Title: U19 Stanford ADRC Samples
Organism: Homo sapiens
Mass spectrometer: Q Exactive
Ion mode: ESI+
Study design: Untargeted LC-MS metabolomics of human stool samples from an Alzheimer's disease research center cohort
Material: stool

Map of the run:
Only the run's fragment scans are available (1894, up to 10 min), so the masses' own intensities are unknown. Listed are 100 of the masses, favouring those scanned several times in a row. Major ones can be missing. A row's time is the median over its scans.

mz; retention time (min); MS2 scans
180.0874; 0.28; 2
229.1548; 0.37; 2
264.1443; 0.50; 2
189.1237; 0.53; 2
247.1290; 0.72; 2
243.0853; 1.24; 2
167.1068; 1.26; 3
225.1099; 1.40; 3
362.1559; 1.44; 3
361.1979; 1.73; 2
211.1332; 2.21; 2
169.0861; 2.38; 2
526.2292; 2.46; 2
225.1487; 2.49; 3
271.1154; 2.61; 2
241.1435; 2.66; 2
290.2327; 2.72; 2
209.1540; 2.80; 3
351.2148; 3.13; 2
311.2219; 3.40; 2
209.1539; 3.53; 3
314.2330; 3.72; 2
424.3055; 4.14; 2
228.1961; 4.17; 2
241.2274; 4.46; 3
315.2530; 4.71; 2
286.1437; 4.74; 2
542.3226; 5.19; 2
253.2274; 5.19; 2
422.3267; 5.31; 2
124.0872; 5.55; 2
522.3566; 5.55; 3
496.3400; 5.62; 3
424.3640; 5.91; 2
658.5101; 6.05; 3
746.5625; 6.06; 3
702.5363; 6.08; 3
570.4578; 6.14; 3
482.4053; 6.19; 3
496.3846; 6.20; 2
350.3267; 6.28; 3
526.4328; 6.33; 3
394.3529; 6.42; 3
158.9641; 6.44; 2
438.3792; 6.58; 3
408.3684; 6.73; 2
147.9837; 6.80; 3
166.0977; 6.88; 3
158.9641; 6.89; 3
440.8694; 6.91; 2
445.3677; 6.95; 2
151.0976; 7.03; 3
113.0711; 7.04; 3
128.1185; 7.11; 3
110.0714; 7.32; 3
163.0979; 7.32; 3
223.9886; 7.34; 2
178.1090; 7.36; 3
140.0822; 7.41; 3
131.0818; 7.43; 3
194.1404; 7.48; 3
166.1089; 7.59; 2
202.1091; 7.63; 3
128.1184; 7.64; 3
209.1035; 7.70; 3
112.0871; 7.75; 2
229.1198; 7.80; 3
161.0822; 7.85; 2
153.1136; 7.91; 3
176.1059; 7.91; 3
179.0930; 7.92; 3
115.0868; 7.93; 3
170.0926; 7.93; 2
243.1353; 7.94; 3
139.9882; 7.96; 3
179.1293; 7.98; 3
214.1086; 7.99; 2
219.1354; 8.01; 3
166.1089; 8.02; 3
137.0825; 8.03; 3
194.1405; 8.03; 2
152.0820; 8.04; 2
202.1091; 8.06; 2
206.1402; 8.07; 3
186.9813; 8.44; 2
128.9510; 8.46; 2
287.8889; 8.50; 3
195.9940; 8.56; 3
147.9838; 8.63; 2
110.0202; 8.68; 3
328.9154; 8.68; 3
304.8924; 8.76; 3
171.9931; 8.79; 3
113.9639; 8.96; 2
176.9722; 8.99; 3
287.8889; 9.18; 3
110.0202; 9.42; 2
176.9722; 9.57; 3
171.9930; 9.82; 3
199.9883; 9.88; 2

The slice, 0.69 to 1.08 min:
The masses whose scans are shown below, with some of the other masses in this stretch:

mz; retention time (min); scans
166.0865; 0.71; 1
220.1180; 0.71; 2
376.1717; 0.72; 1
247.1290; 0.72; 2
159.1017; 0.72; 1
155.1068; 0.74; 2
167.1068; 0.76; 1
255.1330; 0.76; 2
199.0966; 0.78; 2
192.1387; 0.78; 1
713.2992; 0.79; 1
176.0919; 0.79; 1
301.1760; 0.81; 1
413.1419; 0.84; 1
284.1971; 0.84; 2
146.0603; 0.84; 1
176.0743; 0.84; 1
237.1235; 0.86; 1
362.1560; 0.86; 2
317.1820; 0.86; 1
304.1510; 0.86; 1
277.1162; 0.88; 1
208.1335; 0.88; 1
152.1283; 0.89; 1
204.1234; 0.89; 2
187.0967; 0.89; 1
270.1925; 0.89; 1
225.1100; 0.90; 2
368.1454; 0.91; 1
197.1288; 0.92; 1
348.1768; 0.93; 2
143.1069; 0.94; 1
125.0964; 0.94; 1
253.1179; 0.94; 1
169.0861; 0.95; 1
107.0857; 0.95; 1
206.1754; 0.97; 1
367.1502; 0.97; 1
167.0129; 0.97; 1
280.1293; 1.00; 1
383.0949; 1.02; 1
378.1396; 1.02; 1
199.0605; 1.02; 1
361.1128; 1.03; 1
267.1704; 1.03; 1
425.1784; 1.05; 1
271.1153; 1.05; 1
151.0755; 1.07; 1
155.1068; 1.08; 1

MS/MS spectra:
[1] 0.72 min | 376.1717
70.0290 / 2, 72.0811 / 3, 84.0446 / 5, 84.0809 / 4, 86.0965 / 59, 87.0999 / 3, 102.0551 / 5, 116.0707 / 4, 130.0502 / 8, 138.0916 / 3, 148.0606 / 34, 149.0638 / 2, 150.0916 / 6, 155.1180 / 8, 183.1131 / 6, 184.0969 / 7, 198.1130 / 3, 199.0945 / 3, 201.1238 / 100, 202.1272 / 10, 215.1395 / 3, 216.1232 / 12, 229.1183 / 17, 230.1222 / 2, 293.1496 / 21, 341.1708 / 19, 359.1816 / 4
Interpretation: C15H26N3O8+; most likely C15H25N3O8 as [M+H]+. No structure assigned.
Fragment ions: m/z 84.0446 C4H6NO+; m/z 86.0965 C5H12N+; m/z 102.0551 C4H8NO2+; m/z 116.0707 C5H10NO2+; m/z 130.0502 C5H8NO3+; m/z 148.0606 C5H10NO4+; m/z 150.0916 C9H12NO+; m/z 155.1180 C8H15N2O+; m/z 183.1131 C9H15N2O2+ (C6H11NO6 lost); m/z 184.0969 C9H14NO3+ (C6H12N2O5 lost); m/z 201.1238 C9H17N2O3+ (C6H9NO5 lost); m/z 216.1232 C10H18NO4+ (C5H8N2O4 lost); m/z 229.1183 C10H17N2O4+ (C5H9NO4 lost)
Chance of each structure for C15H25N3O8 [M+H]+: Asp-Ile-Glu, CCC(C)C(NC(=O)C(N)CC(=O)O)C(=O)NC(CCC(=O)O)C(=O)O (0.11); Asp-Leu-Glu, CC(C)CC(NC(=O)C(N)CC(=O)O)C(=O)NC(CCC(=O)O)C(=O)O (0.09); CC(C)CC(NC(=O)CC(N)C(=O)O)C(=O)NC(CCC(=O)O)C(=O)O (in silico) (0.04); none of these (0.76)

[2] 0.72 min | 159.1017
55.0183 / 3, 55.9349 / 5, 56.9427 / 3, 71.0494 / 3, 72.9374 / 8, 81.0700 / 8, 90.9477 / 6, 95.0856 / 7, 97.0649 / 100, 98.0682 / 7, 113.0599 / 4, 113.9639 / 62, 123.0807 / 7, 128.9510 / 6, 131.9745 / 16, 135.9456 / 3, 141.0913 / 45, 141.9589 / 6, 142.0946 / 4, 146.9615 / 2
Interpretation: C8H15O3+; most likely C8H14O3 as [M+H]+. No structure assigned.
Fragment ions: m/z 81.0700 C6H9+ (C2H6O3 lost); m/z 95.0856 C7H11+ (CH2O2 + H2O lost); m/z 97.0649 C6H9O+ (C2H6O2 lost); m/z 113.0599 C6H9O2+ (C2H6O lost); m/z 123.0807 C8H11O+ (2 H2O lost); m/z 141.0913 C8H13O2+ (H2O lost)

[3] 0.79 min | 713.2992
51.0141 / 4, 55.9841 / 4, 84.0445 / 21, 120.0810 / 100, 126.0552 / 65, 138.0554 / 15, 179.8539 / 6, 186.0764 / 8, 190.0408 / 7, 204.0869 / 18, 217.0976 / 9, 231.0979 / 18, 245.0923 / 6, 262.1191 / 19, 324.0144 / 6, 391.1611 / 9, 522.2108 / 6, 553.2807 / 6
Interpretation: Best ion formula, uncertain: C30H45N6O14+.
Fragment ions: m/z 84.0445 C4H6NO+; m/z 120.0810 C8H10N+; m/z 126.0552 C6H8NO2+; m/z 138.0554 C7H8NO2+; m/z 186.0764 C8H12NO4+; m/z 204.0869 C8H14NO5+; m/z 217.0976 C12H13N2O2+; m/z 231.0979 C9H15N2O5+; m/z 245.0923 C13H13N2O3+; m/z 262.1191 C13H16N3O3+

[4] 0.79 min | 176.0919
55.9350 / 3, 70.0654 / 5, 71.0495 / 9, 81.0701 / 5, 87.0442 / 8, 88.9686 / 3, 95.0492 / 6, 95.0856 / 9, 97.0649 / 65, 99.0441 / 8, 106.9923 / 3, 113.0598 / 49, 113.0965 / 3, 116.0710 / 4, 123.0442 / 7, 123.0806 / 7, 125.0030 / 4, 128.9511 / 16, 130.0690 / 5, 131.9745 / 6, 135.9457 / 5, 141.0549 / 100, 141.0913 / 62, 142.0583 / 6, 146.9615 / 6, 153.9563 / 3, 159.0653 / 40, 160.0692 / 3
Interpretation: The ion is C7H14NO4+.
Fragment ions: m/z 71.0495 C4H7O+ (C3H7NO3 lost); m/z 81.0701 C6H9+ (CH5NO4 lost); m/z 87.0442 C4H7O2+ (C3H7NO2 lost); m/z 95.0492 C6H7O+; m/z 97.0649 C6H9O+ (CH5NO3 lost); m/z 99.0441 C5H7O2+ (C2H7NO2 lost); m/z 113.0598 C6H9O2+ (CH5NO2 lost); m/z 123.0442 C7H7O2+ (2 H2O + NH3 lost); m/z 141.0549 C7H9O3+ (H2O + NH3 lost); m/z 159.0653 C7H11O4+ (NH3 lost)

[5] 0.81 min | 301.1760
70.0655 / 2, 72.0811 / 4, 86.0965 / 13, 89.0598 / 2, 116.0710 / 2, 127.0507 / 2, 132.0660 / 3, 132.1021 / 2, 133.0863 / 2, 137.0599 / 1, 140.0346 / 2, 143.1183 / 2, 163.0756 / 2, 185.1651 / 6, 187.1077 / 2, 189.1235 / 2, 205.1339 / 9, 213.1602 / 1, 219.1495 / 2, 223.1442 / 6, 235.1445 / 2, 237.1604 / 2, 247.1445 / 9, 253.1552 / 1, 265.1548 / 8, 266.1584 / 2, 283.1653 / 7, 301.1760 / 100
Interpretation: The ion is C14H25N2O5+.
Fragment ions: m/z 70.0655 C4H8N+; m/z 72.0811 C4H10N+; m/z 86.0965 C5H12N+; m/z 89.0598 C4H9O2+; m/z 116.0710 C5H10NO2+ (C9H15NO3 lost); m/z 127.0507 C5H7N2O2+ (C9H18O3 lost); m/z 132.0660 C5H10NO3+ (C9H15NO2 lost); m/z 132.1021 C6H14NO2+ (C8H11NO3 lost); m/z 133.0863 C6H13O3+ (C8H12N2O2 lost); m/z 137.0599 C8H9O2+ (C6H16N2O3 lost); m/z 140.0346 C6H6NO3+ (C8H19NO2 lost); m/z 143.1183 C7H15N2O+ (C7H10O4 lost); m/z 163.0756 C10H11O2+; m/z 185.1651 C10H21N2O+ (C4H4O4 lost); m/z 187.1077 C8H15N2O3+ (C6H10O2 lost); m/z 189.1235 C8H17N2O3+ (C6H8O2 lost); m/z 205.1339 C12H17N2O+; m/z 213.1602 C11H21N2O2+ (C3H4O3 lost); m/z 219.1495 C13H19N2O+; m/z 223.1442 C12H19N2O2+ (C2H6O3 lost); m/z 235.1445 C13H19N2O2+; m/z 237.1604 C13H21N2O2+ (CH2O2 + H2O lost); m/z 247.1445 C14H19N2O2+ (3 H2O lost); m/z 253.1552 C13H21N2O3+ (CH4O2 lost); m/z 265.1548 C14H21N2O3+ (2 H2O lost); m/z 283.1653 C14H23N2O4+ (H2O lost); m/z 301.1760 C14H25N2O5+ (precursor)

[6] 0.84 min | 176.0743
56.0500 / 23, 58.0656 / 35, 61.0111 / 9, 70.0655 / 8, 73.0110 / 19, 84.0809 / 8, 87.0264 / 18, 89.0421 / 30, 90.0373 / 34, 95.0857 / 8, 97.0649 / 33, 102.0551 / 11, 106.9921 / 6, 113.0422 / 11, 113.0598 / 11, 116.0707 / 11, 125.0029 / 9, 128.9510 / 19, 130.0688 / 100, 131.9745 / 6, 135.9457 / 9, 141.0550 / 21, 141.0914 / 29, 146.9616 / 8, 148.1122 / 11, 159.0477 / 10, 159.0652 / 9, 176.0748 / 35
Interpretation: Best ion formula, uncertain: C7H14NO2S+. Class: Carboxylic acids and derivatives.
Fragment ions: m/z 56.0500 C3H6N+ (C4H8O2S lost); m/z 58.0656 C3H8N+ (C4H6O2S lost); m/z 61.0111 C2H5S+ (C5H9NO2 lost); m/z 70.0655 C4H8N+ (C3H6O2S lost); m/z 73.0110 C3H5S+ (C4H9NO2 lost); m/z 84.0809 C5H10N+ (C2H4O2S lost); m/z 87.0264 C4H7S+ (C3H7NO2 lost); m/z 89.0421 C4H9S+ (C3H5NO2 lost); m/z 90.0373 C3H8NS+ (C4H6O2 lost); m/z 95.0857 C7H11+ (H3NO2S lost); m/z 97.0649 C6H9O+ (CH5NOS lost); m/z 102.0551 C4H8NO2+ (C3H6S lost); m/z 113.0422 C6H9S+ (CH5NO2 lost); m/z 113.0598 C6H9O2+ (CH5NS lost); m/z 116.0707 C5H10NO2+ (C2H4S lost); m/z 130.0688 C6H12NS+ (CH2O2 lost); m/z 159.0477 C7H11O2S+ (NH3 lost); m/z 176.0748 C7H14NO2S+ (precursor)
Chance of each structure for C7H13NO2S [M+H]+: 2,2-dimethyl-1,3-thiazinane-4-carboxylic acid, CC1(C)NC(C(=O)O)CCS1 (0.28); 2-ethyl-1,3-thiazinane-4-carboxylic acid, CCC1NC(C(=O)O)CCS1 (0.07); 2,5,5-trimethylthiazolidine-4-carboxylic acid, CC1NC(C(=O)O)C(C)(C)S1 (0.04); none of these (0.61)

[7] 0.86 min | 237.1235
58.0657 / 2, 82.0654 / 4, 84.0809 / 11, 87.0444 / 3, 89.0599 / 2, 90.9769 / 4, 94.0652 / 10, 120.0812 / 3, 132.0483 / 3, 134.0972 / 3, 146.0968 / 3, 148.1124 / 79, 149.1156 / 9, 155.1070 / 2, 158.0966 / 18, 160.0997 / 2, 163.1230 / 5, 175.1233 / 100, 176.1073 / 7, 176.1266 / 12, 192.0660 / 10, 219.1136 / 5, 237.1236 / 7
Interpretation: The ion is C12H17N2O3+.
Fragment ions: m/z 84.0809 C5H10N+ (C7H7NO3 lost); m/z 94.0652 C6H8N+ (C6H9NO3 lost); m/z 148.1124 C10H14N+ (C2H3NO3 lost); m/z 158.0966 C11H12N+ (CH5NO3 lost); m/z 163.1230 C10H15N2+ (C2H2O3 lost); m/z 175.1233 C11H15N2+ (CH2O3 lost); m/z 176.1073 C11H14NO+ (CH3NO2 lost); m/z 192.0660 C10H10NO3+ (C2H7N lost); m/z 219.1136 C12H15N2O2+ (H2O lost); m/z 237.1236 C12H17N2O3+ (precursor)
Chance of each structure for C12H18N2O4 [M+H-H2O]+: pyrraline, NC(CCCCn1c(C=O)ccc1CO)C(=O)O (0.25); none of these (0.75)

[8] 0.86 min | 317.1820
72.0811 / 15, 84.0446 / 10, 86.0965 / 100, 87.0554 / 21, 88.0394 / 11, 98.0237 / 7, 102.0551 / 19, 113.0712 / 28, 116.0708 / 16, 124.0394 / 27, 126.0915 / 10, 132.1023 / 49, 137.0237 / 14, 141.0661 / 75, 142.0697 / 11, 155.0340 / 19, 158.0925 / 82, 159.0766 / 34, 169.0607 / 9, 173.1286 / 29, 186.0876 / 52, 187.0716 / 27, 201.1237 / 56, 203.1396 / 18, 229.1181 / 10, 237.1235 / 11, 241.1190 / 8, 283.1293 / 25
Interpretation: C13H25N4O5+; most likely C13H24N4O5 as [M+H]+. No structure assigned. Class: Polypeptides.
Fragment ions: m/z 72.0811 C4H10N+; m/z 84.0446 C4H6NO+; m/z 86.0965 C5H12N+; m/z 87.0554 C3H7N2O+; m/z 88.0394 C3H6NO2+; m/z 98.0237 C4H4NO2+; m/z 102.0551 C4H8NO2+; m/z 113.0712 C5H9N2O+; m/z 116.0708 C5H10NO2+; m/z 124.0394 C6H6NO2+ (C7H19N3O3 lost); m/z 126.0915 C7H12NO+ (C6H13N3O4 lost); m/z 132.1023 C6H14NO2+ (C7H11N3O3 lost); m/z 137.0237 C7H5O3+; m/z 141.0661 C6H9N2O2+ (C7H16N2O3 lost); m/z 155.0340 C7H7O4+ (C6H18N4O lost); m/z 158.0925 C6H12N3O2+ (C7H13NO3 lost); m/z 159.0766 C6H11N2O3+ (C7H14N2O2 lost); m/z 169.0607 C7H9N2O3+ (C6H16N2O2 lost); m/z 173.1286 C8H17N2O2+ (C5H8N2O3 lost); m/z 186.0876 C7H12N3O3+ (C6H13NO2 lost); m/z 187.0716 C7H11N2O4+ (C6H14N2O lost); m/z 201.1237 C9H17N2O3+ (C4H8N2O2 lost); m/z 203.1396 C9H19N2O3+ (C4H6N2O2 lost); m/z 229.1181 C10H17N2O4+ (C3H8N2O lost); m/z 237.1235 C12H17N2O3+; m/z 241.1190 C11H17N2O4+ (C2H8N2O lost)
Chance of each structure for C13H24N4O5 [M+H]+: Asn-Ala-Ile, CCC(C)C(NC(=O)C(C)NC(=O)C(N)CC(N)=O)C(=O)O (0.11); Asn-Ala-Leu, CC(C)CC(NC(=O)C(C)NC(=O)C(N)CC(N)=O)C(=O)O (0.11); none of these (0.78)

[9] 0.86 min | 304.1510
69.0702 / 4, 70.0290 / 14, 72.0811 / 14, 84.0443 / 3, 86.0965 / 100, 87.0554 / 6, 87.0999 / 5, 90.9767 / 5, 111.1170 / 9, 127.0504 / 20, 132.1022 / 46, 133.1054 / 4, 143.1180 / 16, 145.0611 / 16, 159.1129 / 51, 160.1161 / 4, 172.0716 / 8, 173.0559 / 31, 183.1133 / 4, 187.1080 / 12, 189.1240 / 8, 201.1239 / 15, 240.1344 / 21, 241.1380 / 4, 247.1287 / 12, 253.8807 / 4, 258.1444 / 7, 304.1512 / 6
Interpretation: C12H22N3O6+; most likely C12H21N3O6 as [M+H]+. No structure assigned.
Fragment ions: m/z 69.0702 C5H9+; m/z 70.0290 C3H4NO+; m/z 72.0811 C4H10N+; m/z 86.0965 C5H12N+; m/z 87.0554 C3H7N2O+; m/z 111.1170 C8H15+ (C4H7N3O6 lost); m/z 127.0504 C5H7N2O2+ (C7H15NO4 lost); m/z 132.1022 C6H14NO2+ (C6H8N2O4 lost); m/z 143.1180 C7H15N2O+ (C5H7NO5 lost); m/z 145.0611 C5H9N2O3+ (C7H13NO3 lost); m/z 159.1129 C7H15N2O2+ (C5H7NO4 lost); m/z 172.0716 C6H10N3O3+ (C6H12O3 lost); m/z 173.0559 C6H9N2O4+ (C6H13NO2 lost); m/z 183.1133 C9H15N2O2+ (C3H7NO4 lost); m/z 187.1080 C8H15N2O3+ (C4H7NO3 lost); m/z 189.1240 C8H17N2O3+ (C4H5NO3 lost); m/z 201.1239 C9H17N2O3+ (C3H5NO3 lost); m/z 240.1344 C11H18N3O3+ (CH2O2 + H2O lost); m/z 247.1287 C10H19N2O5+ (C2H3NO lost); m/z 258.1444 C11H20N3O4+ (CH2O2 lost); m/z 304.1512 C12H22N3O6+ (precursor)
Chance of each structure for C12H21N3O6 [M+H]+: Asp-Gly-Ile, CCC(C)C(NC(=O)CNC(=O)C(N)CC(=O)O)C(=O)O (0.12); Asp-Gly-Leu, CC(C)CC(NC(=O)CNC(=O)C(N)CC(=O)O)C(=O)O (0.05); Gly-Asp-Ile, CCC(C)C(NC(=O)C(CC(=O)O)NC(=O)CN)C(=O)O (0.03); none of these (0.80)

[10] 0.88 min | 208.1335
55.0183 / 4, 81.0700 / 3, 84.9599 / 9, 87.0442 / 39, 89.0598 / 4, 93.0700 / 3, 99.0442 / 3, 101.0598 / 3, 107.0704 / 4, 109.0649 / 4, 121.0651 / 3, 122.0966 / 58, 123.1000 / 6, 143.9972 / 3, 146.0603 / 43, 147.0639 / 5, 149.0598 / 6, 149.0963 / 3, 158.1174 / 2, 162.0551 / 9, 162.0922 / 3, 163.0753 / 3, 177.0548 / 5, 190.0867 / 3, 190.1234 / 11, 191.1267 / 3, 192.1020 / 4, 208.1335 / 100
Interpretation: The ion is C12H18NO2+.
Fragment ions: m/z 55.0183 C3H3O+ (C9H15NO lost); m/z 81.0700 C6H9+ (C6H9NO2 lost); m/z 87.0442 C4H7O2+ (C8H11N lost); m/z 93.0700 C7H9+ (C5H9NO2 lost); m/z 99.0442 C5H7O2+ (C7H11N lost); m/z 101.0598 C5H9O2+ (C7H9N lost); m/z 109.0649 C7H9O+ (C5H9NO lost); m/z 121.0651 C8H9O+ (C4H9NO lost); m/z 122.0966 C8H12N+ (C4H6O2 lost); m/z 146.0603 C9H8NO+; m/z 149.0598 C9H9O2+ (C3H9N lost); m/z 149.0963 C10H13O+ (C2H5NO lost); m/z 158.1174 C8H16NO2+ (C4H2 lost); m/z 162.0922 C10H12NO+ (C2H6O lost); m/z 163.0753 C10H11O2+ (C2H7N lost); m/z 190.1234 C12H16NO+ (H2O lost); m/z 192.1020 C11H14NO2+ (CH4 lost); m/z 208.1335 C12H18NO2+ (precursor)
Chance of each structure for C12H18NO2 [M]+: 4-(2,4,6-trimethylpyridin-1-ium-1-yl)butanoic acid, Cc1cc(C)[n+](CCCC(=O)O)c(C)c1 (0.21); none of these (0.79)

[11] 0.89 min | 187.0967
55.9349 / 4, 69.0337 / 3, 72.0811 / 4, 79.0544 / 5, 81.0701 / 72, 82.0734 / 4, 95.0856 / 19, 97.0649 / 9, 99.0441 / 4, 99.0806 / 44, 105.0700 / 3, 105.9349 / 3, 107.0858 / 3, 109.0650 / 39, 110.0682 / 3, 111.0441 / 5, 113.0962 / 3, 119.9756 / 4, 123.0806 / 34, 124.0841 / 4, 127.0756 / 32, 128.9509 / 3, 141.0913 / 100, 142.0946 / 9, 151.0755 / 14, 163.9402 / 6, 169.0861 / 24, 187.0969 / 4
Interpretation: C9H15O4+; most likely C9H14O4 as [M+H]+. No structure assigned.
Fragment ions: m/z 79.0544 C6H7+ (C3H8O4 lost); m/z 81.0701 C6H9+ (C3H6O4 lost); m/z 95.0856 C7H11+ (C2H4O4 lost); m/z 97.0649 C6H9O+ (C3H6O3 lost); m/z 99.0441 C5H7O2+ (C4H8O2 lost); m/z 99.0806 C6H11O+ (C3H4O3 lost); m/z 109.0650 C7H9O+ (C2H6O3 lost); m/z 111.0441 C6H7O2+ (C3H8O2 lost); m/z 123.0806 C8H11O+ (CH2O2 + H2O lost); m/z 127.0756 C7H11O2+ (C2H4O2 lost); m/z 141.0913 C8H13O2+ (CH2O2 lost); m/z 151.0755 C9H11O2+ (2 H2O lost); m/z 169.0861 C9H13O3+ (H2O lost); m/z 187.0969 C9H15O4+ (precursor)

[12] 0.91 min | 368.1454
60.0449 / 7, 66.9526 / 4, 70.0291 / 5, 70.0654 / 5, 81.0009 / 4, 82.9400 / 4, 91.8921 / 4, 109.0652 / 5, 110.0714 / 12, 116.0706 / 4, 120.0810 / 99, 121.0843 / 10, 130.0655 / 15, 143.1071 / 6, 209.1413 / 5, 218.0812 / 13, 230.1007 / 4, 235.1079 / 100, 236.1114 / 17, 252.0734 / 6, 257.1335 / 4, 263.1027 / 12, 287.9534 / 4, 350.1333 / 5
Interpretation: Tentatively Asp-Phe-Ser, NC(CC(=O)O)C(=O)NC(Cc1ccccc1)C(=O)NC(CO)C(=O)O or a related isomer (C16H21N3O7, [M+H]+).
Fragment ions: m/z 60.0449 C2H6NO+; m/z 70.0291 C3H4NO+; m/z 70.0654 C4H8N+; m/z 109.0652 C7H9O+; m/z 110.0714 C5H8N3+; m/z 116.0706 C5H10NO2+; m/z 120.0810 C8H10N+; m/z 130.0655 C9H8N+; m/z 143.1071 C8H15O2+; m/z 218.0812 C12H12NO3+ (C4H10N2O4 lost); m/z 235.1079 C12H15N2O3+ (C4H7NO4 lost); m/z 263.1027 C13H15N2O4+ (C3H7NO3 lost)
Chance of each structure for C16H21N3O7 [M+H]+: Asp-Phe-Ser, NC(CC(=O)O)C(=O)NC(Cc1ccccc1)C(=O)NC(CO)C(=O)O (0.43); Phe-Asp-Ser, NC(Cc1ccccc1)C(=O)NC(CC(=O)O)C(=O)NC(CO)C(=O)O (0.05); none of these (0.52)

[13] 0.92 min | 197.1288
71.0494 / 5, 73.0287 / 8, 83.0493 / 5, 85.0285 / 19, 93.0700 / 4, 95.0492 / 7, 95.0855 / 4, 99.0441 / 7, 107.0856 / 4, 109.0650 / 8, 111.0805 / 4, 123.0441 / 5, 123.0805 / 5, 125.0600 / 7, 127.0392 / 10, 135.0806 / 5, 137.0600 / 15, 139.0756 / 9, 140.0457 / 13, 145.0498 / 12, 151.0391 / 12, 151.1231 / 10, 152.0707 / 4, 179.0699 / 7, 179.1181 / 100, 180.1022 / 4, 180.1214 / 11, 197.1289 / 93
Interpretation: The ion is best explained as C10H17N2O2+.
Fragment ions: m/z 71.0494 C4H7O+ (C6H10N2O lost); m/z 73.0287 C3H5O2+ (C7H12N2 lost); m/z 83.0493 C5H7O+ (C5H10N2O lost); m/z 85.0285 C4H5O2+ (C6H12N2 lost); m/z 93.0700 C7H9+ (C3H8N2O2 lost); m/z 95.0492 C6H7O+ (C4H10N2O lost); m/z 95.0855 C7H11+ (C3H6N2O2 lost); m/z 99.0441 C5H7O2+ (C5H10N2 lost); m/z 107.0856 C8H11+ (C2H6N2O2 lost); m/z 109.0650 C7H9O+ (C3H8N2O lost); m/z 111.0805 C7H11O+ (C3H6N2O lost); m/z 123.0441 C7H7O2+ (C3H10N2 lost); m/z 123.0805 C8H11O+ (C2H6N2O lost); m/z 125.0600 C7H9O2+ (C3H8N2 lost); m/z 135.0806 C9H11O+ (CH6N2O lost); m/z 137.0600 C8H9O2+ (C2H8N2 lost); m/z 139.0756 C8H11O2+ (C2H6N2 lost); m/z 151.1231 C9H15N2+ (CH2O2 lost); m/z 152.0707 C8H10NO2+ (C2H7N lost); m/z 179.1181 C10H15N2O+ (H2O lost); m/z 180.1022 C10H14NO2+ (NH3 lost); m/z 197.1289 C10H17N2O2+ (precursor)

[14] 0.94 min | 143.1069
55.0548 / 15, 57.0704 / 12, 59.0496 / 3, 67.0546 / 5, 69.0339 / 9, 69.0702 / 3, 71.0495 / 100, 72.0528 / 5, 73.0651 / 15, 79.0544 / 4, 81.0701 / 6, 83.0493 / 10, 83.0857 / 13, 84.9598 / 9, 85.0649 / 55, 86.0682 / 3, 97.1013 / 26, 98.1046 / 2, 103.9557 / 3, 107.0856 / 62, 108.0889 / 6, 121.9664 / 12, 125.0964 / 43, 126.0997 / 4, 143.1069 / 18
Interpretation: The ion is C8H15O2+.
Fragment ions: m/z 55.0548 C4H7+ (C4H8O2 lost); m/z 57.0704 C4H9+ (C4H6O2 lost); m/z 67.0546 C5H7+ (C3H8O2 lost); m/z 69.0339 C4H5O+ (C4H10O lost); m/z 71.0495 C4H7O+ (C4H8O lost); m/z 73.0651 C4H9O+ (C4H6O lost); m/z 81.0701 C6H9+ (C2H6O2 lost); m/z 83.0493 C5H7O+ (C3H8O lost); m/z 83.0857 C6H11+ (C2H4O2 lost); m/z 85.0649 C5H9O+ (C3H6O lost); m/z 97.1013 C7H13+ (CH2O2 lost); m/z 107.0856 C8H11+ (2 H2O lost); m/z 125.0964 C8H13O+ (H2O lost); m/z 143.1069 C8H15O2+ (precursor)

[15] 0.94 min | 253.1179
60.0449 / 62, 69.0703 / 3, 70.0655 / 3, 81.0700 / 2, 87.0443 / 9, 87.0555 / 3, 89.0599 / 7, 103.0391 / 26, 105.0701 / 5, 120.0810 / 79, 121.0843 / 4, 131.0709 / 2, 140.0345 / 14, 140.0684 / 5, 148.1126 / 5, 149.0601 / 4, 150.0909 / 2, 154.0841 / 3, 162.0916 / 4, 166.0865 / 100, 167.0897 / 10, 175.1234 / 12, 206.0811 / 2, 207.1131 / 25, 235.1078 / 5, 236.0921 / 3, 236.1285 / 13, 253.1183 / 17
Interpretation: [M+H]+ of C12H16N2O4. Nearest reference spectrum Ser-phe, NC(CO)C(=O)NC(Cc1ccccc1)C(=O)O; the fit is partial, so an isomer is as likely. (Organic acids and derivatives / Carboxylic acids and derivatives).
Fragment ions: m/z 60.0449 C2H6NO+ (C10H11NO3 lost); m/z 69.0703 C5H9+ (C7H8N2O4 lost); m/z 70.0655 C4H8N+ (C8H9NO4 lost); m/z 81.0700 C6H9+ (C6H8N2O4 lost); m/z 87.0555 C3H7N2O+ (C9H10O3 lost); m/z 105.0701 C8H9+ (C4H8N2O4 lost); m/z 120.0810 C8H10N+ (C4H7NO4 lost); m/z 149.0601 C9H9O2+ (C3H8N2O2 lost); m/z 150.0909 C9H12NO+ (C3H5NO3 lost); m/z 162.0916 C10H12NO+ (C2H5NO3 lost); m/z 166.0865 C9H12NO2+ (C3H5NO2 lost); m/z 207.1131 C11H15N2O2+ (CH2O2 lost); m/z 235.1078 C12H15N2O3+ (H2O lost); m/z 253.1183 C12H17N2O4+ (precursor)

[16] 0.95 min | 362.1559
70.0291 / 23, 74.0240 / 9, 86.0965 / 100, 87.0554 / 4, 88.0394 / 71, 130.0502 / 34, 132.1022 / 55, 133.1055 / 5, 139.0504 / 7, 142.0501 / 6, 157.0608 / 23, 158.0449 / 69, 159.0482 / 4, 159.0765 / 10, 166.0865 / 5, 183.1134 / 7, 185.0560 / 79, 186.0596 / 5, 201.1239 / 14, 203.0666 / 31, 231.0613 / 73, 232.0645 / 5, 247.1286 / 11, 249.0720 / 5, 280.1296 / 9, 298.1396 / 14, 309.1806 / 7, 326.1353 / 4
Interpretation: C14H24N3O8+; most likely C14H23N3O8 as [M+H]+. No structure assigned. Class: Polypeptides.
Fragment ions: m/z 70.0291 C3H4NO+; m/z 74.0240 C2H4NO2+; m/z 86.0965 C5H12N+; m/z 87.0554 C3H7N2O+; m/z 88.0394 C3H6NO2+; m/z 130.0502 C5H8NO3+; m/z 132.1022 C6H14NO2+; m/z 139.0504 C6H7N2O2+; m/z 142.0501 C6H8NO3+; m/z 157.0608 C6H9N2O3+; m/z 158.0449 C6H8NO4+; m/z 159.0765 C6H11N2O3+; m/z 166.0865 C9H12NO2+ (C5H12N2O6 lost); m/z 183.1134 C9H15N2O2+ (C5H9NO6 lost); m/z 185.0560 C7H9N2O4+ (C7H15NO4 lost); m/z 201.1239 C9H17N2O3+ (C5H7NO5 lost); m/z 203.0666 C7H11N2O5+ (C7H13NO3 lost); m/z 231.0613 C8H11N2O6+ (C6H13NO2 lost); m/z 247.1286 C10H19N2O5+ (C4H5NO3 lost); m/z 249.0720 C8H13N2O7+ (C6H11NO lost); m/z 280.1296 C13H18N3O4+; m/z 298.1396 C13H20N3O5+ (CH2O2 + H2O lost)
Chance of each structure for C14H23N3O8 [M+H]+: Asp-Asp-Ile, CCC(C)C(NC(=O)C(CC(=O)O)NC(=O)C(N)CC(=O)O)C(=O)O (0.13); Asp-Asp-Leu, CC(C)CC(NC(=O)C(CC(=O)O)NC(=O)C(N)CC(=O)O)C(=O)O (0.11); none of these (0.76)

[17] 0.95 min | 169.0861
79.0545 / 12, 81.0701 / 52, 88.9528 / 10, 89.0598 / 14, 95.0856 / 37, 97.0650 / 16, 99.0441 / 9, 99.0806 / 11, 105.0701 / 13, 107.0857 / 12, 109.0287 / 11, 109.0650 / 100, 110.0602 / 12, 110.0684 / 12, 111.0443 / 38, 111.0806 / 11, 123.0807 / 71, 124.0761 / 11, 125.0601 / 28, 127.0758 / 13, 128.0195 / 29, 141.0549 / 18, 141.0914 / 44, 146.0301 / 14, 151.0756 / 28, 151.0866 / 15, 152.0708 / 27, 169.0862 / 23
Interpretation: Comes out with scan 11, and together they fit one molecule, C9H14O4, as [M+H]+ there and [M+H-H2O]+ here. The ion is then C9H13O3+.
Fragment ions: m/z 79.0545 C6H7+ (C3H6O3 lost); m/z 81.0701 C6H9+ (C3H4O3 lost); m/z 89.0598 C4H9O2+ (C5H4O lost); m/z 95.0856 C7H11+ (C2H2O3 lost); m/z 97.0650 C6H9O+ (C3H4O2 lost); m/z 99.0441 C5H7O2+ (C4H6O lost); m/z 99.0806 C6H11O+ (C3H2O2 lost); m/z 105.0701 C8H9+ (CH2O2 + H2O lost); m/z 107.0857 C8H11+ (CH2O3 lost); m/z 109.0287 C6H5O2+ (C3H8O lost); m/z 109.0650 C7H9O+ (C2H4O2 lost); m/z 111.0443 C6H7O2+ (C3H6O lost); m/z 111.0806 C7H11O+ (C2H2O2 lost); m/z 123.0807 C8H11O+ (CH2O2 lost); m/z 125.0601 C7H9O2+ (C2H4O lost); m/z 127.0758 C7H11O2+ (C2H2O lost); m/z 141.0549 C7H9O3+ (C2H4 lost); m/z 141.0914 C8H13O2+ (CO lost); m/z 151.0756 C9H11O2+ (H2O lost); m/z 169.0862 C9H13O3+ (precursor)

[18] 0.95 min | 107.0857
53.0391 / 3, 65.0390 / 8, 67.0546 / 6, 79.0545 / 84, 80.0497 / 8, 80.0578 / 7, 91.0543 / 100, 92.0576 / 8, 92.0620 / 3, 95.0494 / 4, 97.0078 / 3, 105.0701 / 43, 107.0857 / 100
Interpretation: The ion is C8H11+.
Fragment ions: m/z 65.0390 C5H5+ (C3H6 lost); m/z 67.0546 C5H7+ (C3H4 lost); m/z 79.0545 C6H7+ (C2H4 lost); m/z 91.0543 C7H7+ (CH4 lost); m/z 107.0857 C8H11+ (precursor)

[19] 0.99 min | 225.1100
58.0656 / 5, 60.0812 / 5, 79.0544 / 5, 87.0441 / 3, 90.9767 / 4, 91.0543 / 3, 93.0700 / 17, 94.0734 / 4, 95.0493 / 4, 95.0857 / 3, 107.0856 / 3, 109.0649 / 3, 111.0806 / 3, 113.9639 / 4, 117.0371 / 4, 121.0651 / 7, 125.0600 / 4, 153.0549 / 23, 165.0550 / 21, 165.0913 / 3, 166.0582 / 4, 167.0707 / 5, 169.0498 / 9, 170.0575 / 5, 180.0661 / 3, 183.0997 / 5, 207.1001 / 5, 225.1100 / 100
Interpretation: C10H18NaO4+; most likely C10H18O4 as [M+Na]+. No structure assigned.

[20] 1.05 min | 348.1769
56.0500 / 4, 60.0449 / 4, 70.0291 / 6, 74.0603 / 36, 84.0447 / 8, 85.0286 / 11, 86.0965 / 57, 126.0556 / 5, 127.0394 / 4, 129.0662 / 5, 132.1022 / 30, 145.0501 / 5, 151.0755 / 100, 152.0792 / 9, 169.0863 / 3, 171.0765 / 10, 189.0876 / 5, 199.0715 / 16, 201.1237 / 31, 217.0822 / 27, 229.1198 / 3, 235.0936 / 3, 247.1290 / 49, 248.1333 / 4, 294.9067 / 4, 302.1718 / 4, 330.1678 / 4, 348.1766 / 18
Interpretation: C14H26N3O7+; most likely C14H25N3O7 as [M+H]+. No structure assigned.
Fragment ions: m/z 56.0500 C3H6N+; m/z 70.0291 C3H4NO+; m/z 74.0603 C3H8NO+; m/z 84.0447 C4H6NO+; m/z 85.0286 C4H5O2+; m/z 86.0965 C5H12N+; m/z 126.0556 C6H8NO2+; m/z 129.0662 C5H9N2O2+; m/z 132.1022 C6H14NO2+; m/z 145.0501 C6H9O4+; m/z 151.0755 C9H11O2+ (C5H15N3O5 lost); m/z 171.0765 C7H11N2O3+ (C7H15NO4 lost); m/z 189.0876 C7H13N2O4+ (C7H13NO3 lost); m/z 199.0715 C8H11N2O4+ (C6H15NO3 lost); m/z 201.1237 C9H17N2O3+ (C5H9NO4 lost); m/z 217.0822 C8H13N2O5+ (C6H13NO2 lost); m/z 247.1290 C10H19N2O5+ (C4H7NO2 lost); m/z 348.1766 C14H26N3O7+ (precursor)
Chance of each structure for C14H25N3O7 [M+H]+: Thr-Asp-Ile, CCC(C)C(NC(=O)C(CC(=O)O)NC(=O)C(N)C(C)O)C(=O)O (0.16); Thr-Asp-Leu, CC(C)CC(NC(=O)C(CC(=O)O)NC(=O)C(N)C(C)O)C(=O)O (0.05); none of these (0.79)

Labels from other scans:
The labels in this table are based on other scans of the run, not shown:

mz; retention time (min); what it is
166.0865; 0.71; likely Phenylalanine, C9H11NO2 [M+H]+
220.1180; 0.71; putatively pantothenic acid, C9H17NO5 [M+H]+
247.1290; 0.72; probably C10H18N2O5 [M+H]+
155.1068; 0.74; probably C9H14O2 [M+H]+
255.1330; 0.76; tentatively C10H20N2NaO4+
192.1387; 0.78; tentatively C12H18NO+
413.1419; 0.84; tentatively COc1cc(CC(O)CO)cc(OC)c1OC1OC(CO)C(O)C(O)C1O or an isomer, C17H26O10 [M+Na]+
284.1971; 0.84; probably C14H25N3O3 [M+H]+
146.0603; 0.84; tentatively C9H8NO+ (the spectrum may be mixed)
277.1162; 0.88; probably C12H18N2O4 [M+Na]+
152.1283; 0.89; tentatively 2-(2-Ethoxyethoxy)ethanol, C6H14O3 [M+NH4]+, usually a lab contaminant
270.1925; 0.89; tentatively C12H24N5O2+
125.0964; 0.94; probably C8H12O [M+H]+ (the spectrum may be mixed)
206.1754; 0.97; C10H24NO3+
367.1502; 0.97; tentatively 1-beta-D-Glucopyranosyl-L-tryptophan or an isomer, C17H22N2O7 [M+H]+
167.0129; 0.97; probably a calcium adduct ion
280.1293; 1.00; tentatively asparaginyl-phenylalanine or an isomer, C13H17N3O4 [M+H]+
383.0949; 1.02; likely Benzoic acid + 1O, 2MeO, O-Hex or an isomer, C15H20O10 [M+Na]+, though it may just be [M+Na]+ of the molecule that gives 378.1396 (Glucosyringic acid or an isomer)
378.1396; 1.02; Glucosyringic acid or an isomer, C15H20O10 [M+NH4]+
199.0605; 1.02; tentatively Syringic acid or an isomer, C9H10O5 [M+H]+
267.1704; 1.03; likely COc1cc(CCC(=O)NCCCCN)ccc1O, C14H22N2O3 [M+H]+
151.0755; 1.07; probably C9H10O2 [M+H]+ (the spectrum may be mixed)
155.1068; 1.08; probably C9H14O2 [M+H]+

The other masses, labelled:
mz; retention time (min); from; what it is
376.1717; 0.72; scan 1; probably C15H25N3O8 [M+H]+
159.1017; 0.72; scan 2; probably C8H14O3 [M+H]+
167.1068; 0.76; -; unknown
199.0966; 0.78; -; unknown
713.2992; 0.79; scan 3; tentatively C30H45N6O14+
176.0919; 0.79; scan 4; C7H14NO4+
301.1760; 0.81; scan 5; C14H25N2O5+
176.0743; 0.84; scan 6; tentatively C7H14NO2S+
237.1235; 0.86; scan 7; C12H17N2O3+
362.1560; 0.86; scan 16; probably C14H23N3O8 [M+H]+
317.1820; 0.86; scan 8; probably C13H24N4O5 [M+H]+
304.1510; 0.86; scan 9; probably C12H21N3O6 [M+H]+
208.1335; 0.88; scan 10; C12H18NO2+
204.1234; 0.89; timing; probably [M+NH4]+ of the molecule that gives 187.0967 (C9H14O4)
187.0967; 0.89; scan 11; probably C9H14O4 [M+H]+
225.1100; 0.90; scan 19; probably C10H18O4 [M+Na]+
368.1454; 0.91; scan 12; tentatively Asp-Phe-Ser or an isomer, C16H21N3O7 [M+H]+
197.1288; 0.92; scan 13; C10H17N2O2+
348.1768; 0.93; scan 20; probably C14H25N3O7 [M+H]+
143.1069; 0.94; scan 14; C8H15O2+
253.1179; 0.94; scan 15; tentatively Ser-phe or an isomer, C12H16N2O4 [M+H]+
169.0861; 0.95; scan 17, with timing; probably [M+H-H2O]+ of the molecule that gives 187.0967 (C9H14O4)
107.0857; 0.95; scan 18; C8H11+
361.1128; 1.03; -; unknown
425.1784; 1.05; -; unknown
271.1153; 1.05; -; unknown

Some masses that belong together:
- At 0.89 min, 3 masses probably come from one molecule, C9H14O4: 187.0967 [M+H]+, 204.1234 [M+NH4]+ and 169.0861 [M+H-H2O]+.